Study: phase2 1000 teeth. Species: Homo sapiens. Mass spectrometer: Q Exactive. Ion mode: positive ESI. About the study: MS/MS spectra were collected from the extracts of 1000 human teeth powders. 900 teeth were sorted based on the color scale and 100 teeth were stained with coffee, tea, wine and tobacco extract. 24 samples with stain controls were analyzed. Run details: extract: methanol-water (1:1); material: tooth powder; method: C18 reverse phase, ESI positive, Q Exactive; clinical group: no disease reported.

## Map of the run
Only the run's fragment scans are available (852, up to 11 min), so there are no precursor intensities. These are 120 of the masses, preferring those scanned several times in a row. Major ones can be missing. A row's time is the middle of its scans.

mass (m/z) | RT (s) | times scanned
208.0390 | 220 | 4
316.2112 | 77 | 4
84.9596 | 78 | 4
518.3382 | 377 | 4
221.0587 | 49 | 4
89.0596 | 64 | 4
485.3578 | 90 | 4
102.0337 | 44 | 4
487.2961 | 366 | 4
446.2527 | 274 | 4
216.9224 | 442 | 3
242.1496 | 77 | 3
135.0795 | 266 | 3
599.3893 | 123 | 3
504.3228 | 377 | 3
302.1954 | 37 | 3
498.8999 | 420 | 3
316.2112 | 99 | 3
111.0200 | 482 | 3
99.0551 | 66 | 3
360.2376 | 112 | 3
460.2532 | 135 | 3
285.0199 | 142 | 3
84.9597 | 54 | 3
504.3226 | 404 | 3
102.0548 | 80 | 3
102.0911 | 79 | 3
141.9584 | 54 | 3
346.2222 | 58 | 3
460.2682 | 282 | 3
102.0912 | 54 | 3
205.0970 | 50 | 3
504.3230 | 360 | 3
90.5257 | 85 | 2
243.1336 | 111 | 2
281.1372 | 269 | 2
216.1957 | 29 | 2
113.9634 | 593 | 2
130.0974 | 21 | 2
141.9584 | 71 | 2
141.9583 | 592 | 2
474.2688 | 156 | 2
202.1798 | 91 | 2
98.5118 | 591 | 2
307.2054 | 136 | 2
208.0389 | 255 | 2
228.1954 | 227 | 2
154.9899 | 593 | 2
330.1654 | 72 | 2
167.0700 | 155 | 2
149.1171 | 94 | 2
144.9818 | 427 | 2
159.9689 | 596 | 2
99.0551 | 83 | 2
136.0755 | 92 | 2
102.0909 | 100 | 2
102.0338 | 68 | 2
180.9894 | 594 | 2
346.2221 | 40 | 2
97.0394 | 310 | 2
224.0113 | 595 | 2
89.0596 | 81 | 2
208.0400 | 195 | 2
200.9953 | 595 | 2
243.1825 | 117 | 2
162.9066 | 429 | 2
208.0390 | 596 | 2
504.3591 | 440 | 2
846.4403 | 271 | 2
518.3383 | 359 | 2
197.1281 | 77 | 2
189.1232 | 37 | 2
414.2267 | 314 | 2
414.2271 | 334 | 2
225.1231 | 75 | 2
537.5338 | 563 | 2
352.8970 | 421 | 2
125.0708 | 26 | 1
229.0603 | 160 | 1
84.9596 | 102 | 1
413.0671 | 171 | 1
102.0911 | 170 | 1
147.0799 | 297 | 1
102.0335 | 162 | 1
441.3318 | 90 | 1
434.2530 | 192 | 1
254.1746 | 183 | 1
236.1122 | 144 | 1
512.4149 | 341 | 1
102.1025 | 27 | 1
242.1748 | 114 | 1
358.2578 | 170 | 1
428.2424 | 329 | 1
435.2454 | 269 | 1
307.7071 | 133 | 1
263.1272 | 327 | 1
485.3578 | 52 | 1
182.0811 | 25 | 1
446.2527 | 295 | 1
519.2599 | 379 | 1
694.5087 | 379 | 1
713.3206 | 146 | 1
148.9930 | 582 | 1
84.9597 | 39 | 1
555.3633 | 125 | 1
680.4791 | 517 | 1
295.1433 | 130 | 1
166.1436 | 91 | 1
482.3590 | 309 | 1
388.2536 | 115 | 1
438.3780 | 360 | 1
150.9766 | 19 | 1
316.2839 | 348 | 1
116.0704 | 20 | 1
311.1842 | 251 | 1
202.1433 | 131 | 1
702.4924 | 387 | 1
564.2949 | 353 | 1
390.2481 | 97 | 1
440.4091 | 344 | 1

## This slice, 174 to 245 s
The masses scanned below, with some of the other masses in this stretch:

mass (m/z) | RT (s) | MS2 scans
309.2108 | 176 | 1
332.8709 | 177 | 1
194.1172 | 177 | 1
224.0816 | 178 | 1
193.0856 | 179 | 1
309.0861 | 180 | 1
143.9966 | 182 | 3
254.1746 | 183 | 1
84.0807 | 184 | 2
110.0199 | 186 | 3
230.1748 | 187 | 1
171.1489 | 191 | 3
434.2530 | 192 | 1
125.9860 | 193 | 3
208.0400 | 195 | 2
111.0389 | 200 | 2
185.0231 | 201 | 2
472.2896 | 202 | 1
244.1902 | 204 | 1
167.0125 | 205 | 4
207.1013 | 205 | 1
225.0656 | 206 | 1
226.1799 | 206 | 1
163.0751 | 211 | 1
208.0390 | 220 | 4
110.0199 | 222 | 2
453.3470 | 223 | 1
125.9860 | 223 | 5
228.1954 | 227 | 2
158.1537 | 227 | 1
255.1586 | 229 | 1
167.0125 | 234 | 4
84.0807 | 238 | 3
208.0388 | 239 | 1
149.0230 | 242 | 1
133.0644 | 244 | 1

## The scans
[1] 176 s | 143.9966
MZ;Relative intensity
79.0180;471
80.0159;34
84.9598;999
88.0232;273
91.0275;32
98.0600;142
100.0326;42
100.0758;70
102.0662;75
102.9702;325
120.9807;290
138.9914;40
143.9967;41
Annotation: Probably not a sample metabolite as such: calcium adduct ion, CaC3H6NO3+.

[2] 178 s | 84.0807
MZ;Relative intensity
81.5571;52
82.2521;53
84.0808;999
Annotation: Best ion formula, uncertain: C5H10N+. Possibly formed in the source.

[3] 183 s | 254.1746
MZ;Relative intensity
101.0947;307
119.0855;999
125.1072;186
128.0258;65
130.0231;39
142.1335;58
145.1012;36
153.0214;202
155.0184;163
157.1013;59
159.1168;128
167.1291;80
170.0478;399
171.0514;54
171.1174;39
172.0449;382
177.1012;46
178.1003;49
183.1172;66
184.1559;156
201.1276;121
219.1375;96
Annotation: C14H24NO3+; most likely C14H20O3 as [M+NH4]+. No structure assigned.

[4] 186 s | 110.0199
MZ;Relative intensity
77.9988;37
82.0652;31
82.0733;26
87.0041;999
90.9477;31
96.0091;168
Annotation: Reads as inorganic or metal-containing ion.

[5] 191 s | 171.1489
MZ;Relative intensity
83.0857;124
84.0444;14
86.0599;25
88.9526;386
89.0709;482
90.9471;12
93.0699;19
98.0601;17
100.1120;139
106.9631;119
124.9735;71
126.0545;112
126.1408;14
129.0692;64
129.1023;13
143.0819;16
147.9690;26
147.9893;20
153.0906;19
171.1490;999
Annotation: C9H19N2O+; most likely C9H18N2O as [M+H]+. No structure assigned.

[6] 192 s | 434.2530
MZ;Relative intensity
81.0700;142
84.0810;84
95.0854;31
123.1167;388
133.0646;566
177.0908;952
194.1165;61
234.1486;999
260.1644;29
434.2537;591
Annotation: Tentative formulas, best first: C24H36NO6+ 0.67. Under C24H36NO6+: fragment formulas: 234.1486 C14H20NO2+, 194.1165 C11H16NO2+, 177.0908 C11H13O2+, 133.0646 C9H9O+, 123.1167 C9H15+, 81.0700 C6H9+.

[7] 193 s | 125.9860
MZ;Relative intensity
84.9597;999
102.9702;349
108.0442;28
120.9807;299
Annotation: Probably not a sample metabolite as such: calcium adduct ion, CaC3H4NO2+.

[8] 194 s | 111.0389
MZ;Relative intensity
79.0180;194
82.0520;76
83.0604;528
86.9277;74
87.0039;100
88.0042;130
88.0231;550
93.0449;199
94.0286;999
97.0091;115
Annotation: No confident match or formula.

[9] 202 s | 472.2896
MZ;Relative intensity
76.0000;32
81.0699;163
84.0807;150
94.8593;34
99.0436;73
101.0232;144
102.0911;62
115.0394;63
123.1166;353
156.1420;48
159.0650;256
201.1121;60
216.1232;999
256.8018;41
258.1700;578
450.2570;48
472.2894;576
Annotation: Tentative formulas, best first: C24H42NO8+ 0.63. Under C24H42NO8+: assigned ions: 258.1700 C13H24NO4+, 216.1232 C10H18NO4+, 201.1121 C10H17O4+, 159.0650 C7H11O4+, 123.1166 C9H15+, 115.0394 C5H7O3+, 101.0232 C4H5O3+, 99.0436 C5H7O2+, 81.0699 C6H9+.

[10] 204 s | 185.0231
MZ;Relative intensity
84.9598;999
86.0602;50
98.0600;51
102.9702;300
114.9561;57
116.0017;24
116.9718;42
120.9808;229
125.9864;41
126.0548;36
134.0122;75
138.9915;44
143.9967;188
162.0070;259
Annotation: Probably not a sample metabolite as such: calcium adduct ion, CaC5H9N2O3+.

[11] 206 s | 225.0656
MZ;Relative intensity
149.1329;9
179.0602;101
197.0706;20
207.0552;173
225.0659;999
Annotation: Likely phenazine-1-carboxylic acid, O=C(O)c1cccc2nc3ccccc3nc12 (C13H8N2O2, [M+H]+). Class: Diazanaphthalenes.
Possible structures for C13H8N2O2 [M+H]+ (probability): phenazine-1-carboxylic acid, O=C(O)c1cccc2nc3ccccc3nc12 0.90; none of these 0.10
Peaks: 179.0602: C12H7N2+ loss of CH2O2; 197.0706: C12H9N2O+ loss of CO; 207.0552: C13H7N2O+ loss of H2O; 225.0659: C13H9N2O2+ (precursor)

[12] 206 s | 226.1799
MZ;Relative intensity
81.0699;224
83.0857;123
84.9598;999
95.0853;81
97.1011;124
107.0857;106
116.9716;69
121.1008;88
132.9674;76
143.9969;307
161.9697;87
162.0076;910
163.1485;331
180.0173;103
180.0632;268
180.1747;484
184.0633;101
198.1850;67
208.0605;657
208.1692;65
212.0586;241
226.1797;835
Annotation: Ion formula C13H24NO2+; adduct and structure open. This scan alone may not settle the call.

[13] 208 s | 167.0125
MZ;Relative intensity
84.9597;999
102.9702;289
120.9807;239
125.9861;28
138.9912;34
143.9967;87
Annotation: Reads as inorganic or metal-containing ion.

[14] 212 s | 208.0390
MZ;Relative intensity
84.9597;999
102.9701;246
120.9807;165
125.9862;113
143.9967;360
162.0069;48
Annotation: Probably not a sample metabolite as such: calcium adduct ion, CaC7H10N3O2+.

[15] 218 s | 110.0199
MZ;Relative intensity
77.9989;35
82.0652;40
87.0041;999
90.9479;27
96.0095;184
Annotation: Reads as inorganic or metal-containing ion.

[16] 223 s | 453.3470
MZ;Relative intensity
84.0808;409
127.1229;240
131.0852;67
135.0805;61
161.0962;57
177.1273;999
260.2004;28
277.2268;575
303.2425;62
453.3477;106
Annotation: Best ion formula, uncertain: C29H45N2O2+.
Possible structures for C29H44N2O2 [M+H]+ (probability): Cc1cc(CN2CCCN(Cc3cc(C)cc(C(C)(C)C)c3O)CC2)c(O)c(C(C)(C)C)c1 0.16; Cc1cc(C(C)(C)C)cc(CN2CCCN(Cc3cc(C(C)(C)C)cc(C)c3O)CC2)c1O 0.10; Cc1cc(C(C)C)c(O)c(C)c1CN1CCN(Cc2c(C)cc(C(C)C)c(O)c2C)C(C)C1 0.04; none of these 0.70
Peaks: 84.0808: C5H10N+; 127.1229: C7H15N2+; 131.0852: C10H11+; 135.0805: C9H11O+; 161.0962: C11H13O+; 177.1273: C12H17O+; 277.2268: C17H29N2O+; 303.2425: C19H31N2O+; 453.3477: C29H45N2O2+ (precursor)

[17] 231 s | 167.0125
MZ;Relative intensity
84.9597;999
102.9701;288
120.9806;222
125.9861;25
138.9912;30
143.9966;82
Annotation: Reads as inorganic or metal-containing ion.

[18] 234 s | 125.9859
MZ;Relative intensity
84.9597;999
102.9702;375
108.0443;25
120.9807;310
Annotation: Probably not a sample metabolite as such: calcium adduct ion, CaC3H4NO2+.

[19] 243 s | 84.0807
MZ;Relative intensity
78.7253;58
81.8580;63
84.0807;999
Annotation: Best ion formula, uncertain: C5H10N+. Possibly formed in the source.

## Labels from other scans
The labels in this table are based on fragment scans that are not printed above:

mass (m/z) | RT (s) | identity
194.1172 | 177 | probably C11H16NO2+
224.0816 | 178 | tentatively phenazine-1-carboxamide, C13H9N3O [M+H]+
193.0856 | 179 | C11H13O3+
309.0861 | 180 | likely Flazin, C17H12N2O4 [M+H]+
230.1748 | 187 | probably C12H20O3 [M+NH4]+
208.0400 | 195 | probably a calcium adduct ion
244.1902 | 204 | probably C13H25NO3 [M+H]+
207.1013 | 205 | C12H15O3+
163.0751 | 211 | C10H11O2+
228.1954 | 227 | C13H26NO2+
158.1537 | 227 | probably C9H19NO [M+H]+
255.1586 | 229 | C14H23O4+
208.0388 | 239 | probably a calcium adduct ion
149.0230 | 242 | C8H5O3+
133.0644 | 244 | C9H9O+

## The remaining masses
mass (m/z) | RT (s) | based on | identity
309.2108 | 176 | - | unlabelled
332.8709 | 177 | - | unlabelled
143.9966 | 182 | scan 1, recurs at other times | probably a calcium adduct ion (perhaps background, or a peak's tail)
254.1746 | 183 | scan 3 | probably C14H20O3 [M+NH4]+
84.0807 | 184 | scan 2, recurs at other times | tentatively C5H10N+ (perhaps background, or a peak's tail)
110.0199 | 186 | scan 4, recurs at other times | probably an inorganic or metal-containing ion (perhaps background, or a peak's tail)
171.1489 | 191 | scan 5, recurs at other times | probably C9H18N2O [M+H]+ (perhaps background, or a peak's tail)
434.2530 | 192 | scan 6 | unlabelled
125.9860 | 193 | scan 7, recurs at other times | probably a calcium adduct ion (perhaps background, or a peak's tail)
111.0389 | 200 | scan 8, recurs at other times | unlabelled (perhaps background, or a peak's tail)
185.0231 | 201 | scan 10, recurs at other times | probably a calcium adduct ion (perhaps background, or a peak's tail)
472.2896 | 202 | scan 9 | unlabelled
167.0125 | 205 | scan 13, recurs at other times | probably an inorganic or metal-containing ion (perhaps background, or a peak's tail)
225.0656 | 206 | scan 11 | likely phenazine-1-carboxylic acid, C13H8N2O2 [M+H]+
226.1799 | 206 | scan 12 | probably C13H24NO2+
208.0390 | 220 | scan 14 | probably a calcium adduct ion
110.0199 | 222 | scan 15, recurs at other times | probably an inorganic or metal-containing ion (perhaps background, or a peak's tail)
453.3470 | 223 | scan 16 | tentatively C29H45N2O2+
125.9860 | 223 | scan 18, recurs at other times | probably a calcium adduct ion (perhaps background, or a peak's tail)
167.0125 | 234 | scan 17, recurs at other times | probably an inorganic or metal-containing ion (perhaps background, or a peak's tail)
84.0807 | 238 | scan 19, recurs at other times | tentatively C5H10N+ (perhaps background, or a peak's tail)